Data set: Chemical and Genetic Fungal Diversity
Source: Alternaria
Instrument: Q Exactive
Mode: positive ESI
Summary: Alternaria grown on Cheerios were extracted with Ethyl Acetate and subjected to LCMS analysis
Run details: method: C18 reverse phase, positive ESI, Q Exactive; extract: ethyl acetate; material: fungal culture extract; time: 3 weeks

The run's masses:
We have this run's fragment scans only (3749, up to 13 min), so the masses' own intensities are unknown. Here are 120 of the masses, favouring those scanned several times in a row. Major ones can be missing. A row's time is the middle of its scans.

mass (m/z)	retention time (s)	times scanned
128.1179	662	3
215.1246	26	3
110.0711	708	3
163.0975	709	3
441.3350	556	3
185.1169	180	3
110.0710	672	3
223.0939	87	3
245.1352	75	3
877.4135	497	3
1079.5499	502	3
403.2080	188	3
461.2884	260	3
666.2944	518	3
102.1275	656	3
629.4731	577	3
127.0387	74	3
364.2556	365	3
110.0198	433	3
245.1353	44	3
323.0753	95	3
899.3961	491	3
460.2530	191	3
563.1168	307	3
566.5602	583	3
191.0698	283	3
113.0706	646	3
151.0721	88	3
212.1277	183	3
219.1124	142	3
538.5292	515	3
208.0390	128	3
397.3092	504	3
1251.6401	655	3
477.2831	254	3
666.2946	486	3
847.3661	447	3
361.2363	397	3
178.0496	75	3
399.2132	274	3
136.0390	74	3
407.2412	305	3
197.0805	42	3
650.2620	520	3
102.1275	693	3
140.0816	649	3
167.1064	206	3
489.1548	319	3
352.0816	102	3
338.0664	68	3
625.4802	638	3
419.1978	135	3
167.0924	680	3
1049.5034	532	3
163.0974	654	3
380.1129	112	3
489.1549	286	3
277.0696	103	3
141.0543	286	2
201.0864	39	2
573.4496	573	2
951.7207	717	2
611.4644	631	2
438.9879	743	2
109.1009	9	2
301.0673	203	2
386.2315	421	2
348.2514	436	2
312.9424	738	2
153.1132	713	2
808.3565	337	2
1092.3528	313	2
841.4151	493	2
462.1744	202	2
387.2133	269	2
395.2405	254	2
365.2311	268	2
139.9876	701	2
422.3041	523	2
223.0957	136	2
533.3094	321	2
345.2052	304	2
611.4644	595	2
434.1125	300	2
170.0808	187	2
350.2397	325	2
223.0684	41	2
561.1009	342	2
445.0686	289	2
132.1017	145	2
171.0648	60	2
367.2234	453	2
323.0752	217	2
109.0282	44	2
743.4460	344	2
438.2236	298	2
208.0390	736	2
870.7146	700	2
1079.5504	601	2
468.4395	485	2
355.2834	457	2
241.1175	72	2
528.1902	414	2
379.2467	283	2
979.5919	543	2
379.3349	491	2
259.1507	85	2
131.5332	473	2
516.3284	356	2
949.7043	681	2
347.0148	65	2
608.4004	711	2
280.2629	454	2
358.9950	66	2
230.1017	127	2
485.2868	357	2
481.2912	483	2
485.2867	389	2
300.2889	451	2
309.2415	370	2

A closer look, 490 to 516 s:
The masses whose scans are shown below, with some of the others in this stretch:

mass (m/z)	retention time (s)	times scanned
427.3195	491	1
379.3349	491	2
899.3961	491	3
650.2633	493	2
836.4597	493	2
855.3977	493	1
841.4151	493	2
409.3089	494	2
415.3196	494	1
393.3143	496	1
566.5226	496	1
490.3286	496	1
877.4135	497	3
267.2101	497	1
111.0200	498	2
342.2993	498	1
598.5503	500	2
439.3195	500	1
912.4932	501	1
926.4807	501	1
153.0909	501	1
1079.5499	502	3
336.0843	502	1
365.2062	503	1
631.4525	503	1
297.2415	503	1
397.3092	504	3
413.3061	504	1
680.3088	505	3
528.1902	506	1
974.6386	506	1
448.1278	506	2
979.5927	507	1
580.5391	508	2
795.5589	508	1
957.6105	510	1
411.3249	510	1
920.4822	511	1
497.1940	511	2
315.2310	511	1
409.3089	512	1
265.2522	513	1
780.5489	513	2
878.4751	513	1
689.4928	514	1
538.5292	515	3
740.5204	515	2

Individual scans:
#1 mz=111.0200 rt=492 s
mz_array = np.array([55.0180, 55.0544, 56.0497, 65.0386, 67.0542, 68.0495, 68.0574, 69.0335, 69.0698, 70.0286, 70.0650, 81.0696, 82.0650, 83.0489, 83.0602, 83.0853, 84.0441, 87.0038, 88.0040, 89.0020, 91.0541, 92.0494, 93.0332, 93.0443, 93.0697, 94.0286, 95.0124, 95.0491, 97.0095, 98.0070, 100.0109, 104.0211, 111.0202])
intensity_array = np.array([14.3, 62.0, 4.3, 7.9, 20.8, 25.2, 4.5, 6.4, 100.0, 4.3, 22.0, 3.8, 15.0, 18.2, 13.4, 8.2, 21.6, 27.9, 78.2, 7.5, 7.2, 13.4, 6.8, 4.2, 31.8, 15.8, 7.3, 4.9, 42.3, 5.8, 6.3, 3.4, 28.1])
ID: Fragments with one fitting formula: 55.0180 C3H3O+. Formula: undetermined. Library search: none.

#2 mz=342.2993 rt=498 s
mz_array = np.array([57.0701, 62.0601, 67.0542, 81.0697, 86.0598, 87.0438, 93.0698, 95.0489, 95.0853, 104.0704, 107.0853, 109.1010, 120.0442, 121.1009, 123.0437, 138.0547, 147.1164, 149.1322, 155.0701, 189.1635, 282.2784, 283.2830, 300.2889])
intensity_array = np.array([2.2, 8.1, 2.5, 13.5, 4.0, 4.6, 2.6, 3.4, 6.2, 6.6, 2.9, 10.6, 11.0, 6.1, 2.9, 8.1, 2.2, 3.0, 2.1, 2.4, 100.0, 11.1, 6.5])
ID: C20H40NO3+; most likely C20H39NO3 as [M+H]+. No structure assigned. A better scan would help confirm this.
Candidates for C20H39NO3 [M+H]+, with the chance of each: 2-(hexadecanoylamino)ethyl acetate, CCCCCCCCCCCCCCCC(=O)NCCOC(C)=O 0.20; something else 0.80
Peaks: 62.0601 C2H8NO+; 81.0697 C6H9+; 87.0438 C4H7O2+; 95.0853 C7H11+; 104.0704 C4H10NO2+; 109.1010 C8H13+; 282.2784 C18H36NO+; 300.2889 C18H38NO2+

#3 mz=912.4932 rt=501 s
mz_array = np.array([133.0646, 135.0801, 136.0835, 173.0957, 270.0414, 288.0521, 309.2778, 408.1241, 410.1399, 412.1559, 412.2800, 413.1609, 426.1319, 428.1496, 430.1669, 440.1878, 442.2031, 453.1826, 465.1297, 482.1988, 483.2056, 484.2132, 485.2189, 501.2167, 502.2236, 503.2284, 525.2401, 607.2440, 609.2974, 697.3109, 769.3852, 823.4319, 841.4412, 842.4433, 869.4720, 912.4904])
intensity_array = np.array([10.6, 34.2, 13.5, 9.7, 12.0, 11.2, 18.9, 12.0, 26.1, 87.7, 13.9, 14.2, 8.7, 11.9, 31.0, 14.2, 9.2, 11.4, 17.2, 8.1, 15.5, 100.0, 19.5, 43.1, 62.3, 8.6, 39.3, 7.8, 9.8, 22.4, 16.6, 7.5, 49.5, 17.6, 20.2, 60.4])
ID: Fragments with one fitting formula: 135.0801 C9H11O+. Formula: undetermined. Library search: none.

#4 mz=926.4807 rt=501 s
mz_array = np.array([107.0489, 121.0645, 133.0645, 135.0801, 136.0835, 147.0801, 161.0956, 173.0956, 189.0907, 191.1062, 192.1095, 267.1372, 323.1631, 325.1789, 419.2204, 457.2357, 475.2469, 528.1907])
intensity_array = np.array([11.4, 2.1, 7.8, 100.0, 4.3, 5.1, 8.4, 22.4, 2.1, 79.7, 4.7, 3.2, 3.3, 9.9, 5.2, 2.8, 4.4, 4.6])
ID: Tentatively CC(C)(c1ccc(OCC(O)COc2ccc(C(C)(C)c3ccc(OCC4CO4)cc3)cc2)cc1)c1ccc(OCC(O)COc2ccc(C(C)(C)c3ccc(OCC4CO4)cc3)cc2)cc1 (C57H64O10, [M+NH4]+). Likely class: Benzene and substituted derivatives.
Candidates for C57H64O10 [M+NH4]+, with the chance of each: CC(C)(c1ccc(OCC(O)COc2ccc(C(C)(C)c3ccc(OCC4CO4)cc3)cc2)cc1)c1ccc(OCC(O)COc2ccc(C(C)(C)c3ccc(OCC4CO4)cc3)cc2)cc1 0.65; something else 0.35
Peaks: 107.0489 C7H7O+; 133.0645 C9H9O+; 135.0801 C9H11O+; 147.0801 C10H11O+; 161.0956 C11H13O+; 173.0956 C12H13O+; 191.1062 C12H15O2+; 325.1789 C21H25O3+; 419.2204 C27H31O4+; 475.2469 C30H35O5+

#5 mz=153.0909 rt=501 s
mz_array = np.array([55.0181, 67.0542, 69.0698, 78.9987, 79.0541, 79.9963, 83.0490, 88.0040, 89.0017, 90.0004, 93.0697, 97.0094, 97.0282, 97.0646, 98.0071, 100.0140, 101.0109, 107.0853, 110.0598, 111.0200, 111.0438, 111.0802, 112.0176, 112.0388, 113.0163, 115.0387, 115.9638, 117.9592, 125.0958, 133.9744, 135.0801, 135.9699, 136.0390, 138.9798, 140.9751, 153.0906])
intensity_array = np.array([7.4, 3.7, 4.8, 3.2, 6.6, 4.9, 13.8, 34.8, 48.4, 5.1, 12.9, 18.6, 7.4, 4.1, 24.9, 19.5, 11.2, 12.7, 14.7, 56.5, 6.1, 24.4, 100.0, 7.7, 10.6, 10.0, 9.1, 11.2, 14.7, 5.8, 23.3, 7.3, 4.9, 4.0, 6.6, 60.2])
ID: Best ion formula, uncertain: C9H13O2+. A better scan would help confirm this. Much of the strong signal is not assigned to this ion.

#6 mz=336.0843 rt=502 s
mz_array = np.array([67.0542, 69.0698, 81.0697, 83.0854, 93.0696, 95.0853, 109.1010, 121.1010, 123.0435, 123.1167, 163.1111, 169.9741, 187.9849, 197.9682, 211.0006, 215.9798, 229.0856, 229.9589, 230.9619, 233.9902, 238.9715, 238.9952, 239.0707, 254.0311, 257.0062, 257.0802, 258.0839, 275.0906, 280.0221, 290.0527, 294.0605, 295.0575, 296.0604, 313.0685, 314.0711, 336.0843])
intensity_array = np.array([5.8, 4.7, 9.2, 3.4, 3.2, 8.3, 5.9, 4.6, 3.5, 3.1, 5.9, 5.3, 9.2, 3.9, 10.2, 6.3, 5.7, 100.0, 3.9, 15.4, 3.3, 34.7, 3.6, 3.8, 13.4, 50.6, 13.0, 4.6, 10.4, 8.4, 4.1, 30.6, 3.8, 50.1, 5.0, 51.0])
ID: Losses from the precursor: C4H8 to 280.0221. Fragments with one fitting formula: 109.1010 C8H13+, 95.0853 C7H11+, 81.0697 C6H9+, 67.0542 C5H7+. Formula: undetermined. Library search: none.

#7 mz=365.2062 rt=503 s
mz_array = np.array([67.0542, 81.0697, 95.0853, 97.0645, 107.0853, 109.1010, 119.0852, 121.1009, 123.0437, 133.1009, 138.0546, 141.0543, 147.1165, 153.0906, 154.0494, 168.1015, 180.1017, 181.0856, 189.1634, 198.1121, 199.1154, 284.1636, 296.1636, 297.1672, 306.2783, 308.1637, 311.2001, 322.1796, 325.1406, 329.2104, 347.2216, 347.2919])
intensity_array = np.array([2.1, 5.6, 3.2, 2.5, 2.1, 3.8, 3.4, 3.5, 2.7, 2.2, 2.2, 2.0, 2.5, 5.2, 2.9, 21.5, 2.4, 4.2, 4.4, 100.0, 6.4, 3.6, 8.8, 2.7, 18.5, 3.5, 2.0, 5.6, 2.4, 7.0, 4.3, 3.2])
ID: Fragments with one fitting formula: 81.0697 C6H9+. Candidate ion formulas, none certain: C19H29N2O5+ 0.22. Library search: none.

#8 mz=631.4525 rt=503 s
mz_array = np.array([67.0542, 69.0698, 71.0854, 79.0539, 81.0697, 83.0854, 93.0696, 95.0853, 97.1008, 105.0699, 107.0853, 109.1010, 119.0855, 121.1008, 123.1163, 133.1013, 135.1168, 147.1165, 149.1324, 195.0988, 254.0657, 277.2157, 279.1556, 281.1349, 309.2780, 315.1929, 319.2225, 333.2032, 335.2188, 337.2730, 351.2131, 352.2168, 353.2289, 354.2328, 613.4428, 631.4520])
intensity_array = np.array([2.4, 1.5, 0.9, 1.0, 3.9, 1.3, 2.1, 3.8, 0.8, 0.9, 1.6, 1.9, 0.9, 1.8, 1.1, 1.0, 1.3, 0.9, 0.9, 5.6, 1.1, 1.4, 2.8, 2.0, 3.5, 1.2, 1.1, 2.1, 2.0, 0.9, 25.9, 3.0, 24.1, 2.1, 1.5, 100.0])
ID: Best ion formula, uncertain: C36H64NaO7+. A better scan would help confirm this.
Peaks: 67.0542 C5H7+; 69.0698 C5H9+; 81.0697 C6H9+; 83.0854 C6H11+; 93.0696 C7H9+; 95.0853 C7H11+; 107.0853 C8H11+; 109.1010 C8H13+; 123.1163 C9H15+; 135.1168 C10H15+; 195.0988 C9H16NaO3+; 277.2157 C18H29O2+; 279.1556 C14H24NaO4+; 281.1349 C13H22NaO5+; 309.2780 C20H37O2+; 315.1929 C18H28NaO3+; 319.2225 C18H32NaO3+; 333.2032 C18H30NaO4+; 335.2188 C18H32NaO4+; 351.2131 C18H32NaO5+; 353.2289 C18H34NaO5+; 613.4428 C36H62NaO6+; 631.4520 C36H64NaO7+ (precursor)

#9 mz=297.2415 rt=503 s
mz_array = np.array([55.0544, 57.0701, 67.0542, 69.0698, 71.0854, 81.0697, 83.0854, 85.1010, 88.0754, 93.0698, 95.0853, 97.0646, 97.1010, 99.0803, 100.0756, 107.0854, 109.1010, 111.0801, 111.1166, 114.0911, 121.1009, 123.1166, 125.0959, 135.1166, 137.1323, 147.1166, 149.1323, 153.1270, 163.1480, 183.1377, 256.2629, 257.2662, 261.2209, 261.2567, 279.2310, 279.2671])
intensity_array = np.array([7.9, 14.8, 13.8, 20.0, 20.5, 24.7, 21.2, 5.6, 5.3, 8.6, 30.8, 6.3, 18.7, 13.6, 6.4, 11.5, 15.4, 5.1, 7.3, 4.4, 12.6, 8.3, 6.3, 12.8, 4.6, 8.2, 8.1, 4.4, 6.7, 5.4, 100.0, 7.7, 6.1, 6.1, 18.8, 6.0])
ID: The ion is C18H33O3+.
Peaks: 55.0544 C4H7+; 57.0701 C4H9+; 67.0542 C5H7+; 69.0698 C5H9+; 71.0854 C5H11+; 81.0697 C6H9+; 83.0854 C6H11+; 85.1010 C6H13+; 93.0698 C7H9+; 95.0853 C7H11+; 97.0646 C6H9O+; 97.1010 C7H13+; 99.0803 C6H11O+; 107.0854 C8H11+; 109.1010 C8H13+; 111.0801 C7H11O+; 111.1166 C8H15+; 123.1166 C9H15+; 125.0959 C8H13O+; 135.1166 C10H15+; 137.1323 C10H17+; 147.1166 C11H15+; 149.1323 C11H17+; 153.1270 C10H17O+; 163.1480 C12H19+; 183.1377 C11H19O2+; 261.2209 C18H29O+; 279.2310 C18H31O2+

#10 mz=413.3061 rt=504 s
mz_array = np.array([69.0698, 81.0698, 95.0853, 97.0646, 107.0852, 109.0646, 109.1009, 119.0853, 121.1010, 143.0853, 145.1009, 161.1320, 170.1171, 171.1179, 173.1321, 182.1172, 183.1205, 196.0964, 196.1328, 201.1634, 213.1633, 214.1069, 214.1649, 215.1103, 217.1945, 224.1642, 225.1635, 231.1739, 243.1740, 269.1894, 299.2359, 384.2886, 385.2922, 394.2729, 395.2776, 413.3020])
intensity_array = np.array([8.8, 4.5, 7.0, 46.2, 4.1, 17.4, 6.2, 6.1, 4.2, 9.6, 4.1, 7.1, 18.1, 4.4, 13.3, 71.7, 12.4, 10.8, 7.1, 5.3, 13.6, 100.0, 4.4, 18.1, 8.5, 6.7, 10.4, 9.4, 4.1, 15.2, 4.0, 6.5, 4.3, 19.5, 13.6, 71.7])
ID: Best ion formula, uncertain: C27H41O3+. Much of the strong signal is not assigned to this ion.

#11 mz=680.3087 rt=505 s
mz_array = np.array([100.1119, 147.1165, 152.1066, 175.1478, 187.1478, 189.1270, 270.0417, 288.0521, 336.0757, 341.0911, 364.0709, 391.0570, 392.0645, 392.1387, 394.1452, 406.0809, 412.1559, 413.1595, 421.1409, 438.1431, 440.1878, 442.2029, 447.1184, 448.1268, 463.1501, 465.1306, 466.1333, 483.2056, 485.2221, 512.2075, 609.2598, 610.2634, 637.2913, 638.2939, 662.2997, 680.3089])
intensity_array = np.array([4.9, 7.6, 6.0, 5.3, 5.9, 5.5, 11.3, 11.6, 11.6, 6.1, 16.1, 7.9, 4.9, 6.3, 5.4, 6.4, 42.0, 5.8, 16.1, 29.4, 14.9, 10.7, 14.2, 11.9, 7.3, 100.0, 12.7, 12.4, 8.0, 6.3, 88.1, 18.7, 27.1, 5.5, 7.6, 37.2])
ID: Fragments with one fitting formula: 152.1066 C9H14NO+, 147.1165 C11H15+. Formula: undetermined. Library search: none.

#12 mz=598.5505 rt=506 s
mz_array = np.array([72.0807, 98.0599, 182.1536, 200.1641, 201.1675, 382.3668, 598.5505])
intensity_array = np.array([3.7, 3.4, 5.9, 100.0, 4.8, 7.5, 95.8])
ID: Best ion formula, uncertain: C35H72N3O4+.
Peaks: 182.1536 C11H20NO+; 200.1641 C11H22NO2+; 382.3668 C24H48NO2+; 598.5505 C35H72N3O4+ (precursor)

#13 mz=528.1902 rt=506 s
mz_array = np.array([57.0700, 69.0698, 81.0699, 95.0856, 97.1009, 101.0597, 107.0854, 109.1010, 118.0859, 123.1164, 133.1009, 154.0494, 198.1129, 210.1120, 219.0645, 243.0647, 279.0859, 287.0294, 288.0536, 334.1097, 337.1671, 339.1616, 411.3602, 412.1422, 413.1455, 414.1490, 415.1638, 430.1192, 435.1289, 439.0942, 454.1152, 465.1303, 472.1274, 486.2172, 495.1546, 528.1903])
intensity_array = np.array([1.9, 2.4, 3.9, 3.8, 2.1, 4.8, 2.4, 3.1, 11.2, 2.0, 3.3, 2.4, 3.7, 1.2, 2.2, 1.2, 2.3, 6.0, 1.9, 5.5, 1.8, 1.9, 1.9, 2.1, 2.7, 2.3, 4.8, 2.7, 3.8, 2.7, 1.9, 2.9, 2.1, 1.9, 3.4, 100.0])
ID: The ion is C29H24FN7NaO+. A better scan would help confirm this.
Peaks: 57.0700 C4H9+; 69.0698 C5H9+; 81.0699 C6H9+; 95.0856 C7H11+; 97.1009 C7H13+; 107.0854 C8H11+; 109.1010 C8H13+; 123.1164 C9H15+; 133.1009 C10H13+; 243.0647 C10H9FN4NaO+; 279.0859 C13H9N7O+•; 288.0536 C15H8FN3NaO+; 334.1097 C18H13FN5O+; 339.1616 C19H20FN4O+; 472.1274 C25H16FN7NaO+; 528.1903 C29H24FN7NaO+ (precursor)

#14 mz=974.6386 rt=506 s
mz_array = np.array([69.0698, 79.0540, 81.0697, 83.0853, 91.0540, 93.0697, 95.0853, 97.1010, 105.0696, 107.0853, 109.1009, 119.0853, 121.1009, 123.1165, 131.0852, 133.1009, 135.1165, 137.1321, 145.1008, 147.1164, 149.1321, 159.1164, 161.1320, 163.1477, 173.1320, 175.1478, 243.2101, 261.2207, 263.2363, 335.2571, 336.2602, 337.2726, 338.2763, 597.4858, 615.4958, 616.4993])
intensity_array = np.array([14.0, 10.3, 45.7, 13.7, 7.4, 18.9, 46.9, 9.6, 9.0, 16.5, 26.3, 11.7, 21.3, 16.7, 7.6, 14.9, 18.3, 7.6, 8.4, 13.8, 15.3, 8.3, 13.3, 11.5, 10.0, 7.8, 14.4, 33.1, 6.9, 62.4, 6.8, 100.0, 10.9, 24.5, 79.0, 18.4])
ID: Fragments with one fitting formula: 173.1320 C13H17+, 163.1477 C12H19+, 161.1320 C12H17+, 159.1164 C12H15+, 149.1321 C11H17+, 147.1164 C11H15+, 145.1008 C11H13+, 137.1321 C10H17+, 135.1165 C10H15+, 133.1009 C10H13+, 131.0852 C10H11+, 123.1165 C9H15+, 119.0853 C9H11+, 109.1009 C8H13+, 107.0853 C8H11+, 105.0696 C8H9+, 97.1010 C7H13+, 95.0853 C7H11+, 93.0697 C7H9+, 91.0540 C7H7+, 83.0853 C6H11+, 81.0697 C6H9+, 79.0540 C6H7+, 69.0698 C5H9+. Formula: undetermined. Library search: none.

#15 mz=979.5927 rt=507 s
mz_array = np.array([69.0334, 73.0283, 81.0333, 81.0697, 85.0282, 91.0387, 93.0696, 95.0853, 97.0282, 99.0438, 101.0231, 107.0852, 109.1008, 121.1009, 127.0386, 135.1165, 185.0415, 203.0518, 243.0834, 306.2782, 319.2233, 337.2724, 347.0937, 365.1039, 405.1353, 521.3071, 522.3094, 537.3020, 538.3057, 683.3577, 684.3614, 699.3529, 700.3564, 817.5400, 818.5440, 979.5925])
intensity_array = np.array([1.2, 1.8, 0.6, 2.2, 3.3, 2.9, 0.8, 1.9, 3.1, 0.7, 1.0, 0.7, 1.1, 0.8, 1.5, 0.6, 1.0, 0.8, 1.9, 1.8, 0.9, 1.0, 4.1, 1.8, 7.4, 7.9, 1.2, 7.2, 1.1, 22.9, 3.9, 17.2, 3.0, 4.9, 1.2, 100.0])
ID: Losses from the precursor: C6H10O5 to 817.5400. Fragments with one fitting formula: 127.0386 C6H7O3+, 97.0282 C5H5O2+, 95.0853 C7H11+, 91.0387 C3H7O3+, 85.0282 C4H5O2+, 81.0697 C6H9+, 73.0283 C3H5O2+, 69.0334 C4H5O+. Formula: undetermined. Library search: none.

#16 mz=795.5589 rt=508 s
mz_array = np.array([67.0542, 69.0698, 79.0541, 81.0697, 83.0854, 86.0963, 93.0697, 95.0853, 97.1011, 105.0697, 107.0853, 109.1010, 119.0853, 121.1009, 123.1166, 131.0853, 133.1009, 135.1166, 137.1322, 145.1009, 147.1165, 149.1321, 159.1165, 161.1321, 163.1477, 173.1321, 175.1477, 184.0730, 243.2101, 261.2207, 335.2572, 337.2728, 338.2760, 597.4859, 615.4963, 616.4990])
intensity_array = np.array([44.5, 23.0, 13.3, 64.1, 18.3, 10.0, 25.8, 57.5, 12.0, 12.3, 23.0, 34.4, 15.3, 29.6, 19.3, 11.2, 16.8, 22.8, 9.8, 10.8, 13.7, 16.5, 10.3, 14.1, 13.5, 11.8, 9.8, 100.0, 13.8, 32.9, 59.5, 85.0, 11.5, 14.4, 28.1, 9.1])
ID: Losses from the precursor: C6H12O6 to 615.4963. Fragments with one fitting formula: 173.1321 C13H17+, 163.1477 C12H19+, 161.1321 C12H17+, 159.1165 C12H15+, 149.1321 C11H17+, 147.1165 C11H15+, 145.1009 C11H13+, 137.1322 C10H17+, 135.1166 C10H15+, 133.1009 C10H13+, 131.0853 C10H11+, 123.1166 C9H15+, 119.0853 C9H11+, 109.1010 C8H13+, 107.0853 C8H11+, 105.0697 C8H9+, 97.1011 C7H13+, 95.0853 C7H11+, 93.0697 C7H9+, 86.0963 C5H12N+, 83.0854 C6H11+, 81.0697 C6H9+, 79.0541 C6H7+, 69.0698 C5H9+, 67.0542 C5H7+. Formula: undetermined. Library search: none.

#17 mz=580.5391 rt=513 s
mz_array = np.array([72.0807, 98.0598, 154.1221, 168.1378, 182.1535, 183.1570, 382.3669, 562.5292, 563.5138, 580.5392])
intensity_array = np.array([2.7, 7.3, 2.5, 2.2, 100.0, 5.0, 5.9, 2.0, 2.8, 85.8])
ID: Candidate ion formulas, none certain: C35H70N3O3+ 0.89. Top candidate: [M+H]+ of C35H69N3O3. Under C35H70N3O3+: peaks explained: 382.3669 C24H48NO2+, 182.1535 C11H20NO+, 98.0598 C5H8NO+. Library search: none.

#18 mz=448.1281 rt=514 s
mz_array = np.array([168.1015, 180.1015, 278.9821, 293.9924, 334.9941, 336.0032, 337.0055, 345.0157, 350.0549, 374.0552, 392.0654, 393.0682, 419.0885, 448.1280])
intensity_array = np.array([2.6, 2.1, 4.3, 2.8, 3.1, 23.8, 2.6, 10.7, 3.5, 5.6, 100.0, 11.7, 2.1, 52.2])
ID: Reads as metal adduct ion.

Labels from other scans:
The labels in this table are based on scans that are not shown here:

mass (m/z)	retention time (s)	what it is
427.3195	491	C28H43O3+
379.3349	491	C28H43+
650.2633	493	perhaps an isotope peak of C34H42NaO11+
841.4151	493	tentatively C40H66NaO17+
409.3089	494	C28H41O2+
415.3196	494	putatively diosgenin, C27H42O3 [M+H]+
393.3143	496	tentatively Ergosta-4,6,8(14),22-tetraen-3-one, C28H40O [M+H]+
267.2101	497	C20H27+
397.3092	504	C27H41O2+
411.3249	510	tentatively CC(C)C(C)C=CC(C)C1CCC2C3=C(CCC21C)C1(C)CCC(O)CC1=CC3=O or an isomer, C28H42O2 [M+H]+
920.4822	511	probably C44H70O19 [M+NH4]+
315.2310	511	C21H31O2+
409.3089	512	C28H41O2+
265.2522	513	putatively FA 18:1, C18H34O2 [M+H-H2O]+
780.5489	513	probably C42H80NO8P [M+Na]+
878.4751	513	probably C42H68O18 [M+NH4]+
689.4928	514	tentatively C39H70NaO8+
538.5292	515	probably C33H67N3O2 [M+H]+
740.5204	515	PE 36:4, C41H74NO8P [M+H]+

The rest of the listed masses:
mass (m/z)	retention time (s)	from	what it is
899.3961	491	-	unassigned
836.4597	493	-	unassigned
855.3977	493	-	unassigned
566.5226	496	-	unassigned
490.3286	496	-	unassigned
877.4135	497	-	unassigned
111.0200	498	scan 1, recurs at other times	unassigned (perhaps background, or a peak's tail)
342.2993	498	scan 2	probably C20H39NO3 [M+H]+
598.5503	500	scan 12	tentatively C35H72N3O4+
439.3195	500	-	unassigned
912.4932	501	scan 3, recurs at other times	unassigned (perhaps background, or a peak's tail)
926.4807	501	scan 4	tentatively CC(C)(c1ccc(OCC(O)COc2ccc(C(C)(C)c3ccc(OCC4CO4)cc3)cc2)cc1)c1ccc(OCC(O)COc2ccc(C(C)(C)c3ccc(OCC4CO4)cc3)cc2)cc1, C57H64O10 [M+NH4]+, usually a lab contaminant
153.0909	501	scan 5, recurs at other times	tentatively C9H13O2+ (the spectrum may be mixed) (perhaps background, or a peak's tail)
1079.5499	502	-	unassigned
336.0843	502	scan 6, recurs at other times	unassigned (perhaps background, or a peak's tail)
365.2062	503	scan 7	unassigned
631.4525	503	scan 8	tentatively C36H64NaO7+
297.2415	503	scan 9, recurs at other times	C18H33O3+ (perhaps background, or a peak's tail)
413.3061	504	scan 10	tentatively C27H41O3+ (the spectrum may be mixed)
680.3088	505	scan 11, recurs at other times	unassigned (perhaps background, or a peak's tail)
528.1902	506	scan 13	probably C29H24FN7NaO+
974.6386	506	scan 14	unassigned
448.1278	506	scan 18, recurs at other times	probably a metal adduct ion (perhaps background, or a peak's tail)
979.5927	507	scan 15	unassigned
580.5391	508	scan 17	unassigned
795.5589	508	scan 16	unassigned
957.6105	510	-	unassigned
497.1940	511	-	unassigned